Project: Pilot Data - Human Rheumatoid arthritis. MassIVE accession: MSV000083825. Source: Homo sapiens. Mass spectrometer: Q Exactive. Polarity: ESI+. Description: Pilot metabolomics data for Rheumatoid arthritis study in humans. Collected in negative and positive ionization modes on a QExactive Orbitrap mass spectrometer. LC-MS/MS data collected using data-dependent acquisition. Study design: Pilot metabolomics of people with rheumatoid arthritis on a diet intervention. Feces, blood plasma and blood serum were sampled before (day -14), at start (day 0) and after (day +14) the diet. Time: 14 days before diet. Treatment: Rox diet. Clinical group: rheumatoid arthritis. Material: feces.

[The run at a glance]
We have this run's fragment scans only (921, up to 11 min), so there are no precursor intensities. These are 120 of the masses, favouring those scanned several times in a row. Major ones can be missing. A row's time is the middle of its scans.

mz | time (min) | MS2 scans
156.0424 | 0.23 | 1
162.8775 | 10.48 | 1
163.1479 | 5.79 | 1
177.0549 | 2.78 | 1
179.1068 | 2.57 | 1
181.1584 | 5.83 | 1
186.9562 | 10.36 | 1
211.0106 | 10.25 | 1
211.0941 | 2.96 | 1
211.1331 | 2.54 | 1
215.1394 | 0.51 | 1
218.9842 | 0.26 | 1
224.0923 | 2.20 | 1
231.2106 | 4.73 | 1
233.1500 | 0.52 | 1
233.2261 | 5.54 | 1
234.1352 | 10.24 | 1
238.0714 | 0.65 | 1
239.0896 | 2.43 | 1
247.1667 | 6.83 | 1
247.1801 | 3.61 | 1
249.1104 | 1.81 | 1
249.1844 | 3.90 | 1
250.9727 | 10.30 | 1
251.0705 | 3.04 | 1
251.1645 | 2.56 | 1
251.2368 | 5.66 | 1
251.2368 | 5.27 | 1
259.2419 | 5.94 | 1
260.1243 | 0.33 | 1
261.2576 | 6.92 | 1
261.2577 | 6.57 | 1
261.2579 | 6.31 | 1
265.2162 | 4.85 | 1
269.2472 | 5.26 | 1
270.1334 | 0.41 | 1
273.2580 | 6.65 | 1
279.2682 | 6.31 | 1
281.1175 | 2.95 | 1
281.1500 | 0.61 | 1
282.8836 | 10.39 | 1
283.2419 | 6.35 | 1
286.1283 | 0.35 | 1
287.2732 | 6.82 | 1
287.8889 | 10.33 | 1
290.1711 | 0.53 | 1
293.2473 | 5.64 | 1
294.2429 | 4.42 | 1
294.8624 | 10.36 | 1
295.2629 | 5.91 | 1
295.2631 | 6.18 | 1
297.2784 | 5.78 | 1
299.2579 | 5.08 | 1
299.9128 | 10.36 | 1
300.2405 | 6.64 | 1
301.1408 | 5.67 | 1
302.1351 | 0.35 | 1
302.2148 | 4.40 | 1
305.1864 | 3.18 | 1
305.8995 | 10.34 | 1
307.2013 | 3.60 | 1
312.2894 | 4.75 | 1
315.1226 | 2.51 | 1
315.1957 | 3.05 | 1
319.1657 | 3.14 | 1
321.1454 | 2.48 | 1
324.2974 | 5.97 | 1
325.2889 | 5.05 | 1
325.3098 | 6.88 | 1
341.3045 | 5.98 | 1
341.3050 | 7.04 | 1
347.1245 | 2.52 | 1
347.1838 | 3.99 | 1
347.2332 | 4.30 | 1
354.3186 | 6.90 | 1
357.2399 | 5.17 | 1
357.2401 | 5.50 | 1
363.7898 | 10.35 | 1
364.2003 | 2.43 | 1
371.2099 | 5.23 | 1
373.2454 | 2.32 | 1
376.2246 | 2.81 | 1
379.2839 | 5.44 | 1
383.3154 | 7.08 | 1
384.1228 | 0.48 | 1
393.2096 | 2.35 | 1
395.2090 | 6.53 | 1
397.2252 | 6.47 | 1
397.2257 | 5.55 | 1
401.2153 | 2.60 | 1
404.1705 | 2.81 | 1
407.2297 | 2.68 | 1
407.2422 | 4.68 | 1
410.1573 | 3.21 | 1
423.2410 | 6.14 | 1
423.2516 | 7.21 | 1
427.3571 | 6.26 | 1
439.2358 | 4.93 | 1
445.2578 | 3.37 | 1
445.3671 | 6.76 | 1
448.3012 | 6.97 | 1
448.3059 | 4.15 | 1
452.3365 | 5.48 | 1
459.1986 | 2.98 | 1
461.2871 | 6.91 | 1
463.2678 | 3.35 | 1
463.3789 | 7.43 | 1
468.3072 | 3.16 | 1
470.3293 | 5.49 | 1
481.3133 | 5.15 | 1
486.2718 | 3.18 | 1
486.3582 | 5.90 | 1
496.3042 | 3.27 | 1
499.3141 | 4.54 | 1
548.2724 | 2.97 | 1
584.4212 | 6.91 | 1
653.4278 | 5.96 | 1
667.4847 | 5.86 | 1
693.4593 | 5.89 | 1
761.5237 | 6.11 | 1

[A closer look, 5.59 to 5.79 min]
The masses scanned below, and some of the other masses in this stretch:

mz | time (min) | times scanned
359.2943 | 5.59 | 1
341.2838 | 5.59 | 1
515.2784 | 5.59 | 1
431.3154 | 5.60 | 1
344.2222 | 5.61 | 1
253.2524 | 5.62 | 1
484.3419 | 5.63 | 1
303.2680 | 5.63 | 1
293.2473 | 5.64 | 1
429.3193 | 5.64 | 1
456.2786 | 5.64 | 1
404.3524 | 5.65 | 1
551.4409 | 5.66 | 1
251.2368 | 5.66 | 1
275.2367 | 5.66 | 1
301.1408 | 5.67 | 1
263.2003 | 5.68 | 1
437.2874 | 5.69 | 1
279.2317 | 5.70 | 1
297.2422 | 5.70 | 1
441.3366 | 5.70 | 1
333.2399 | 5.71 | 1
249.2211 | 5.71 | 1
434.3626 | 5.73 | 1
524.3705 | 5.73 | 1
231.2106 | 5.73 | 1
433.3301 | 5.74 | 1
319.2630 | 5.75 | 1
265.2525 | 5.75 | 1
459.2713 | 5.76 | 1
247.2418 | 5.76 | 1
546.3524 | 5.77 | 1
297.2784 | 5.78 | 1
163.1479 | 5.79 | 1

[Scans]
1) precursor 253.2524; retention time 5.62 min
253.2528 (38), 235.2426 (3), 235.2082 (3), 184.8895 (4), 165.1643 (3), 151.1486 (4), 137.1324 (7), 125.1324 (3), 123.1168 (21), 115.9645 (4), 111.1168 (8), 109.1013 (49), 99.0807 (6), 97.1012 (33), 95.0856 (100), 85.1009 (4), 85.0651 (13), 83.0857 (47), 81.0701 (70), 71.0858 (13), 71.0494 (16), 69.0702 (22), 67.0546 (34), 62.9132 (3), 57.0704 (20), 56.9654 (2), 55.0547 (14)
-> Composition C17H33O+; not identified further. Estimated probability 1.00.
Peak assignments:
  253.2528 precursor
  137.1324 C10H17+
  123.1168 C9H15+
  111.1168 C8H15+
  109.1013 C8H13+
  99.0807 C6H11O+
  97.1012 C7H13+
  95.0856 C7H11+
  85.0651 C5H9O+
  83.0857 C6H11+
  81.0701 C6H9+
  71.0858 C5H11+
  71.0494 C4H7O+
  69.0702 C5H9+
  67.0546 C5H7+
  57.0704 C4H9+
  55.0547 C4H7+

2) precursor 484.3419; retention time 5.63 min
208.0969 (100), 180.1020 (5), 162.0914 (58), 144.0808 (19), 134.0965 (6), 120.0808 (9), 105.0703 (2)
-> Formula only (level 4): C30H45NO4, [M+H]+.
Peak assignments:
  208.0969 C11H14NO3+
  180.1020 C10H14NO2+
  162.0914 C10H12NO+
  144.0808 C10H10N+
  134.0965 C9H12N+
  120.0808 C8H10N+

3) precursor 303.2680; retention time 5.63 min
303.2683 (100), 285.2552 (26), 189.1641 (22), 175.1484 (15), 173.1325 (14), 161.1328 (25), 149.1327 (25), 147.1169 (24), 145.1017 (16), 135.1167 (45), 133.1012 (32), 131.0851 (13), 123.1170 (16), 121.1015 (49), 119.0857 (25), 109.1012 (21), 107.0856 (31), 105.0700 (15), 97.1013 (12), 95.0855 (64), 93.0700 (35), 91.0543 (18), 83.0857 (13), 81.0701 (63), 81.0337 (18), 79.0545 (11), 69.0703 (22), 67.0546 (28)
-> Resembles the [M+H-H2O]+ spectrum of FA 20:3 (m/z 289.2526); the precursor differs by +CH2. Ion formula C21H35O+. Probably one more CH2 (methylated form or homolog); the site is not known. The formula is firmer than the structure.
Peak assignments:
  303.2683 precursor
  189.1641 C14H21+
  175.1484 C13H19+
  173.1325 C13H17+
  161.1328 C12H17+
  149.1327 C11H17+
  147.1169 C11H15+
  145.1017 C11H13+
  135.1167 C10H15+
  133.1012 C10H13+
  131.0851 C10H11+
  123.1170 C9H15+
  121.1015 C9H13+
  119.0857 C9H11+
  109.1012 C8H13+
  107.0856 C8H11+
  105.0700 C8H9+
  97.1013 C7H13+
  95.0855 C7H11+
  93.0700 C7H9+
  91.0543 C7H7+
  83.0857 C6H11+
  81.0701 C6H9+
  79.0545 C6H7+
  69.0703 C5H9+
  67.0546 C5H7+

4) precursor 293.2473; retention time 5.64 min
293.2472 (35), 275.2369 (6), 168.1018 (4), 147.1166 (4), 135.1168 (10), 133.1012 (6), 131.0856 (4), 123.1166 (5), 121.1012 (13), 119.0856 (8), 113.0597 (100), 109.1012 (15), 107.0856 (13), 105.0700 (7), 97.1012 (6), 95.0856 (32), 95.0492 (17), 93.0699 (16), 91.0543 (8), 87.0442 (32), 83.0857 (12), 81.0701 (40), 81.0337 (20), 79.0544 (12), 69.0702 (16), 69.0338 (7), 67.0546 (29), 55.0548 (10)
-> Composition C19H33O2+; not identified further. Estimated probability 1.00.
Peak assignments:
  293.2472 precursor
  275.2369 C19H31O+ (loss of H2O)
  135.1168 C10H15+
  133.1012 C10H13+
  123.1166 C9H15+
  121.1012 C9H13+
  119.0856 C9H11+
  113.0597 C6H9O2+
  109.1012 C8H13+
  107.0856 C8H11+
  105.0700 C8H9+
  97.1012 C7H13+
  95.0856 C7H11+
  95.0492 C6H7O+
  93.0699 C7H9+
  91.0543 C7H7+
  87.0442 C4H7O2+
  83.0857 C6H11+
  81.0701 C6H9+
  81.0337 C5H5O+
  79.0544 C6H7+
  69.0702 C5H9+
  69.0338 C4H5O+
  67.0546 C5H7+
  55.0548 C4H7+
Chance of each structure for C19H32O2 [M+H]+:
  1-hydroxynonadeca-2,5,10-trien-4-one, CCCCCCCCC=CCCCC=CC(=O)C=CCO (8%)
  none of these (92%)

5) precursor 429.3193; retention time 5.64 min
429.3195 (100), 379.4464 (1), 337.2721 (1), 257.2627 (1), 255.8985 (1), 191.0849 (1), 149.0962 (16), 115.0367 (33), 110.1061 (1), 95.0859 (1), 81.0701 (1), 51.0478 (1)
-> Ion C22H46NaO6+, likely [M+Na]+ of C22H46O6; structure open. Estimated probability 0.73.
Peak assignments:
  429.3195 precursor
  337.2721 C19H38NaO3+ (loss of C3H8O3)
  149.0962 C10H13O+
  115.0367 C3H8NaO3+
  81.0701 C6H9+

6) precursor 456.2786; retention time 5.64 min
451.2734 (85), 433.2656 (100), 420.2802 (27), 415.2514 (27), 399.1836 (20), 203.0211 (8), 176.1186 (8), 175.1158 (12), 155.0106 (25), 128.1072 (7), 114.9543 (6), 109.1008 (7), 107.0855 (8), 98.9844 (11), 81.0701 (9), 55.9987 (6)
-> Fragments with one fitting formula: 128.1072 C7H14NO+, 109.1008 C8H13+, 107.0855 C8H11+, 81.0701 C6H9+.

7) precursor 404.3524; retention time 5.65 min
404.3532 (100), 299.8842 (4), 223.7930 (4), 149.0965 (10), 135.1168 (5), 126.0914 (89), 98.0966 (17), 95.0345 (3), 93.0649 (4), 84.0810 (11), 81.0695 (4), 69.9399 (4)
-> Ion formula probably C26H46NO2+. Estimated probability 0.72.
Peak assignments:
  404.3532 precursor
  149.0965 C10H13O+
  135.1168 C10H15+
  126.0914 C7H12NO+
  98.0966 C6H12N+
  84.0810 C5H10N+
  81.0695 C6H9+
Chance of each structure for C26H45NO2 [M+H]+:
  CC(O)(C1CCCCN1)C1CCC2C3CCC4CC(O)CCC4(C)C3CCC21C (26%)
  none of these (74%)

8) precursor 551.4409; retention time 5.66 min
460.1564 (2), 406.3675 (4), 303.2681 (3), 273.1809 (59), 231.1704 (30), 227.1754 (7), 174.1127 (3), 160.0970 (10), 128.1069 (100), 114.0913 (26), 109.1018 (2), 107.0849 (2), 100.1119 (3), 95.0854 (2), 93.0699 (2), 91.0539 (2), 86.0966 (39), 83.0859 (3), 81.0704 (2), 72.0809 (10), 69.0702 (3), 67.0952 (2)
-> Candidate ion formulas, none certain: C32H59N2O5+, score 0.66. Assuming C32H59N2O5+: peaks explained: 406.3675 C26H48NO2+, 273.1809 C13H25N2O4+, 231.1704 C11H23N2O3+, 227.1754 C12H23N2O2+, 160.0970 C7H14NO3+, 128.1069 C7H14NO+, 114.0913 C6H12NO+, 86.0966 C5H12N+, 72.0809 C4H10N+.

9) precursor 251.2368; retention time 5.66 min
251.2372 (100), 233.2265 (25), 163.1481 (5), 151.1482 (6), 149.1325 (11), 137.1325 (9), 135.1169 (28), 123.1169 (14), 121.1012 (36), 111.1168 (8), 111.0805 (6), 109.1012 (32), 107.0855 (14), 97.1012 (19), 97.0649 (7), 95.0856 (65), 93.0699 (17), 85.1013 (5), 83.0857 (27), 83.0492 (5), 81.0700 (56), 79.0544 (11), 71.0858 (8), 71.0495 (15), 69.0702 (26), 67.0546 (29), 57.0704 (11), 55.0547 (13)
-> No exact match. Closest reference: FA 18:1 ([M+H-H2O]+ 265.2526), shifted by -14.0157 (-CH2). Ion formula C17H31O+.
Peak assignments:
  251.2372 precursor
  233.2265 C17H29+ (loss of H2O)
  163.1481 C12H19+ (loss of C5H12O)
  151.1482 C11H19+
  149.1325 C11H17+
  137.1325 C10H17+
  135.1169 C10H15+
  123.1169 C9H15+
  121.1012 C9H13+
  111.1168 C8H15+
  111.0805 C7H11O+
  109.1012 C8H13+
  107.0855 C8H11+
  97.1012 C7H13+
  97.0649 C6H9O+
  95.0856 C7H11+
  93.0699 C7H9+
  85.1013 C6H13+
  83.0857 C6H11+
  83.0492 C5H7O+
  81.0700 C6H9+
  79.0544 C6H7+
  71.0858 C5H11+
  71.0495 C4H7O+
  69.0702 C5H9+
  67.0546 C5H7+
  57.0704 C4H9+
  55.0547 C4H7+

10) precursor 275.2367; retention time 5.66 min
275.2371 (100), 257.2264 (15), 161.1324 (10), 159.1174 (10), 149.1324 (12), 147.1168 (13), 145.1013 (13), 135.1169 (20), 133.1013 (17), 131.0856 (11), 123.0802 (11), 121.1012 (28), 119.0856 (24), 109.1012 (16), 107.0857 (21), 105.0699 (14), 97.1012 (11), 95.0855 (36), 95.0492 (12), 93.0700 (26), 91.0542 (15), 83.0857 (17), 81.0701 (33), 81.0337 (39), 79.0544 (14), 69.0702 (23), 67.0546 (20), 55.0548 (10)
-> Composition C19H31O+; not identified further. Estimated probability 1.00.
Peak assignments:
  275.2371 precursor
  257.2264 C19H29+ (loss of H2O)
  161.1324 C12H17+
  159.1174 C12H15+
  149.1324 C11H17+
  147.1168 C11H15+
  145.1013 C11H13+
  135.1169 C10H15+
  133.1013 C10H13+
  131.0856 C10H11+
  123.0802 C8H11O+
  121.1012 C9H13+
  119.0856 C9H11+
  109.1012 C8H13+
  107.0857 C8H11+
  105.0699 C8H9+
  97.1012 C7H13+
  95.0855 C7H11+
  95.0492 C6H7O+
  93.0700 C7H9+
  91.0542 C7H7+
  83.0857 C6H11+
  81.0701 C6H9+
  81.0337 C5H5O+
  79.0544 C6H7+
  69.0702 C5H9+
  67.0546 C5H7+
  55.0548 C4H7+

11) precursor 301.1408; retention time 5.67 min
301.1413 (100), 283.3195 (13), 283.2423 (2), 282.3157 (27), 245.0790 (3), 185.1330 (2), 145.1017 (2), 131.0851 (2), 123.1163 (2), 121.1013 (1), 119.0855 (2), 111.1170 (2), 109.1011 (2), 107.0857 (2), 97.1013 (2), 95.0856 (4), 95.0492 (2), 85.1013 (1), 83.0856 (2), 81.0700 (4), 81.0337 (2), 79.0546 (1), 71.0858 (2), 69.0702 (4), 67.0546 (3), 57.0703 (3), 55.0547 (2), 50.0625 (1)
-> Ion formula probably C16H22NaO4+.

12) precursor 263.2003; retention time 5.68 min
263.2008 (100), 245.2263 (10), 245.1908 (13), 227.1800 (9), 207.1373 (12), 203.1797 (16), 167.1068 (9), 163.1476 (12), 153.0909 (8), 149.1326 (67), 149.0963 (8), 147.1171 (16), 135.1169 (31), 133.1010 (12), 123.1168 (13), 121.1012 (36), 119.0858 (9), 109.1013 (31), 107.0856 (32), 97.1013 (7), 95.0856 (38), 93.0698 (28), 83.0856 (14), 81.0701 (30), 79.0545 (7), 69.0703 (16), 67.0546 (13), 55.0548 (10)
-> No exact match. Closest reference: 4-hydroxy-6-[2-(2-methyl-1,2,4a,5,6,7,8,8a-octahydronaphthalen-1-yl)ethyl]oxan-2-one, CC1C=CC2CCCCC2C1CCC1CC(O)CC(=O)O1 ([M+H-H2O]+ 275.2006), shifted by -12.0000 (-C). Ion formula C17H27O2+. The scaffold is a hypothesis.
Peak assignments:
  263.2008 precursor
  245.1908 C17H25O+ (loss of H2O)
  227.1800 C17H23+ (loss of 2 H2O)
  207.1373 C13H19O2+ (loss of C4H8)
  203.1797 C15H23+ (loss of C2H4O2)
  167.1068 C10H15O2+ (loss of C7H12)
  149.1326 C11H17+
  149.0963 C10H13O+
  147.1171 C11H15+
  135.1169 C10H15+
  133.1010 C10H13+
  123.1168 C9H15+
  121.1012 C9H13+
  119.0858 C9H11+
  109.1013 C8H13+
  107.0856 C8H11+
  97.1013 C7H13+
  95.0856 C7H11+
  93.0698 C7H9+
  83.0856 C6H11+
  81.0701 C6H9+
  79.0545 C6H7+
  69.0703 C5H9+
  67.0546 C5H7+

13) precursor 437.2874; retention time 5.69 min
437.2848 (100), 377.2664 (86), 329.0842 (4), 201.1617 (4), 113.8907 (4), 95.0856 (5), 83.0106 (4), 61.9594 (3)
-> Losses from the precursor: C2H4O2 to 377.2664. Fragments with one fitting formula: 95.0856 C7H11+. Candidate ion formulas, none certain: C23H42NaO6+, score 0.16.

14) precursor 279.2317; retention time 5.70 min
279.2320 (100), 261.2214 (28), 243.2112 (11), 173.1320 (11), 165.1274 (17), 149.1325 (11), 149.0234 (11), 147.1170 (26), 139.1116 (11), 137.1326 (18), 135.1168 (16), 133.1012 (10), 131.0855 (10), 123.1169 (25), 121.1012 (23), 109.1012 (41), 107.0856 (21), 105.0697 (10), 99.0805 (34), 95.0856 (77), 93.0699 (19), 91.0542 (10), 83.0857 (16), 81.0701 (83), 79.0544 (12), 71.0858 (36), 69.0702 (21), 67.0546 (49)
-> Composition C18H31O2+; not identified further. Estimated probability 1.00.
Peak assignments:
  279.2320 precursor
  261.2214 C18H29O+ (loss of H2O)
  243.2112 C18H27+ (loss of 2 H2O)
  165.1274 C11H17O+
  149.1325 C11H17+
  147.1170 C11H15+
  139.1116 C9H15O+
  137.1326 C10H17+
  135.1168 C10H15+
  133.1012 C10H13+
  131.0855 C10H11+
  123.1169 C9H15+
  121.1012 C9H13+
  109.1012 C8H13+
  107.0856 C8H11+
  105.0697 C8H9+
  99.0805 C6H11O+
  95.0856 C7H11+
  93.0699 C7H9+
  91.0542 C7H7+
  83.0857 C6H11+
  81.0701 C6H9+
  79.0544 C6H7+
  71.0858 C5H11+
  69.0702 C5H9+
  67.0546 C5H7+

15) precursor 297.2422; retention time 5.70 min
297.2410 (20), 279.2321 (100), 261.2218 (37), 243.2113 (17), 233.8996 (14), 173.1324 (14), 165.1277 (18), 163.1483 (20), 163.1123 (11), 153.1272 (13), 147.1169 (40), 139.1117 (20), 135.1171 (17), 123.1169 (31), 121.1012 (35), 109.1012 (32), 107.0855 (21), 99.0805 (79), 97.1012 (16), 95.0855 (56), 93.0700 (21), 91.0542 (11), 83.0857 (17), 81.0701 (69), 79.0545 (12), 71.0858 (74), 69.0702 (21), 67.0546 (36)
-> Composition C18H33O3+; not identified further. Estimated probability 1.00.
Peak assignments:
  297.2410 precursor
  279.2321 C18H31O2+ (loss of H2O)
  261.2218 C18H29O+ (loss of 2 H2O)
  243.2113 C18H27+ (loss of 3 H2O)
  165.1277 C11H17O+
  163.1483 C12H19+
  163.1123 C11H15O+
  153.1272 C10H17O+
  147.1169 C11H15+
  139.1117 C9H15O+
  135.1171 C10H15+
  123.1169 C9H15+
  121.1012 C9H13+
  109.1012 C8H13+
  107.0855 C8H11+
  99.0805 C6H11O+
  97.1012 C7H13+
  95.0855 C7H11+
  93.0700 C7H9+
  91.0542 C7H7+
  83.0857 C6H11+
  81.0701 C6H9+
  79.0545 C6H7+
  71.0858 C5H11+
  69.0702 C5H9+
  67.0546 C5H7+

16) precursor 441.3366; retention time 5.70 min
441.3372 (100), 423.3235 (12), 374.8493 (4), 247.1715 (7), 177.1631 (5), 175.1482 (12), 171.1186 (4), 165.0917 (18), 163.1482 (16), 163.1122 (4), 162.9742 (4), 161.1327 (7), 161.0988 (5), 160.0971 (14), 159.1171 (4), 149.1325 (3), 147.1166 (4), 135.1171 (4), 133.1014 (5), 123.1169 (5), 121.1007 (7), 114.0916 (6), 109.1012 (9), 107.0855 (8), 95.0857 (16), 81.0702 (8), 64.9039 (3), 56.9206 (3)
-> Composition C29H45O3+; not identified further. Estimated probability 0.95.
Peak assignments:
  441.3372 precursor
  177.1631 C13H21+
  175.1482 C13H19+
  165.0917 C10H13O2+
  163.1482 C12H19+
  163.1122 C11H15O+
  161.1327 C12H17+
  159.1171 C12H15+
  149.1325 C11H17+
  147.1166 C11H15+
  135.1171 C10H15+
  133.1014 C10H13+
  123.1169 C9H15+
  121.1007 C9H13+
  109.1012 C8H13+
  107.0855 C8H11+
  95.0857 C7H11+
  81.0702 C6H9+
Chance of each structure for C29H44O3 [M+H]+:
  CC1CC2C3=CC(=O)C4C5(C)CCC(O)C(C)(C)C5CCC4(C)C3(C)CCC2(C)CC1=O (7%)
  1-Norbetulonic acid, C=C(C)C1CCC2(C(=O)O)CCC3(C)C(CCC4C5(C)CC(=O)C(C)(C)C5CCC43C)C12 (4%)
  none of these (89%)

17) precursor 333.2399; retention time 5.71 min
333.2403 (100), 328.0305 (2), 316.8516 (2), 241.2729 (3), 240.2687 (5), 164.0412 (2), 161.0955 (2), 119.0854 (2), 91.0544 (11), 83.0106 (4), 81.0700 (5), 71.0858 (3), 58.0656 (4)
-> Composition C19H34NaO3+; not identified further. This ion alone may not settle the call. Estimated probability 0.98.
Peak assignments:
  333.2403 precursor
  161.0955 C11H13O+
  119.0854 C9H11+
  91.0544 C7H7+
  83.0106 C2H4NaO2+
  81.0700 C6H9+
  71.0858 C5H11+

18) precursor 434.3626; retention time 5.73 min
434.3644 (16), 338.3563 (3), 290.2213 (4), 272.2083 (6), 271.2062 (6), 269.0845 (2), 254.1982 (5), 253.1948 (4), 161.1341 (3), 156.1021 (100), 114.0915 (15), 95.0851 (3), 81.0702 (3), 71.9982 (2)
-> Ion formula probably C27H48NO3+. Estimated probability 0.79.
Peak assignments:
  434.3644 precursor
  156.1021 C8H14NO2+
  114.0915 C6H12NO+

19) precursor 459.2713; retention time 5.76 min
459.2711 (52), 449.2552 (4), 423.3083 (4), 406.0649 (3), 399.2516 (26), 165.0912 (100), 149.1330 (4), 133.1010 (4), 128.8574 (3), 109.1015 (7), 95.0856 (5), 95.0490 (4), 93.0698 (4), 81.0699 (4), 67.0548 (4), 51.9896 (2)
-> Losses from the precursor: C2H4O2 to 399.2516. Candidate ion formulas, none certain: C20H44O9P+, score 0.54; C25H40NaO6+, score 0.20. If right, neutral C20H43O9P, [M+H]+. Assuming C20H44O9P+: peaks explained: 399.2516 C18H40O7P+, 165.0912 C10H13O2+, 149.1330 C11H17+, 109.1015 C8H13+, 95.0856 C7H11+, 81.0699 C6H9+, 67.0548 C5H7+.

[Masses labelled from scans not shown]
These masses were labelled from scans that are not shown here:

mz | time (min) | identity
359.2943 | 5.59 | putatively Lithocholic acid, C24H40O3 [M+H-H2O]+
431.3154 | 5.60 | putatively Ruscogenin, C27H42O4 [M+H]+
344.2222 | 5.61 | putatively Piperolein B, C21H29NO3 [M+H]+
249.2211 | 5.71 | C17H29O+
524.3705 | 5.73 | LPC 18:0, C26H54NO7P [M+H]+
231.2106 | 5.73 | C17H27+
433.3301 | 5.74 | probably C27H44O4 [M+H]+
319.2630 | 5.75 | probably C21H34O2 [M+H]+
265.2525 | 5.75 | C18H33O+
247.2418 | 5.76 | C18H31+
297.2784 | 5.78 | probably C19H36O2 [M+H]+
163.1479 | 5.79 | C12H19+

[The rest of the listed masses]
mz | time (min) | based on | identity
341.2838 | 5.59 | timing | probably [M+H-2H2O]+ of the molecule that gives 359.2943 (putatively Lithocholic acid)
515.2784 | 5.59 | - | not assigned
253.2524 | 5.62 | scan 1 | C17H33O+
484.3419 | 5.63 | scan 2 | probably C30H45NO4 [M+H]+
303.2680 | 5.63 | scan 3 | C21H35O+
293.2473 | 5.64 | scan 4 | C19H33O2+
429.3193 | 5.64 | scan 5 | probably C22H46O6 [M+Na]+
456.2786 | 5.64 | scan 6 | not assigned
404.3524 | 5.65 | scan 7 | tentatively C26H46NO2+
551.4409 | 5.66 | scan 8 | not assigned
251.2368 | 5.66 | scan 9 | C17H31O+
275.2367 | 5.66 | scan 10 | C19H31O+
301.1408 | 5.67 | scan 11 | tentatively C16H22NaO4+
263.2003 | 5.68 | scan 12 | C17H27O2+
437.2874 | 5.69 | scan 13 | not assigned
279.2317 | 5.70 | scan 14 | C18H31O2+
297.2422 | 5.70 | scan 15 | C18H33O3+
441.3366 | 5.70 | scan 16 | C29H45O3+
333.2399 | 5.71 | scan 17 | probably C19H34NaO3+
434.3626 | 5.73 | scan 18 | tentatively C27H48NO3+
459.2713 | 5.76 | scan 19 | not assigned
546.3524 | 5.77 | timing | probably [M+Na]+ of the molecule that gives 524.3705 (LPC 18:0)

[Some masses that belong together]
- At 5.59 min, 2 masses probably come from one molecule, putatively Lithocholic acid (C24H40O3): 359.2943 [M+H-H2O]+ and 341.2838 [M+H-2H2O]+.
- At 5.73 min, 2 masses probably come from one molecule, LPC 18:0 (C26H54NO7P): 524.3705 [M+H]+ and 546.3524 [M+Na]+.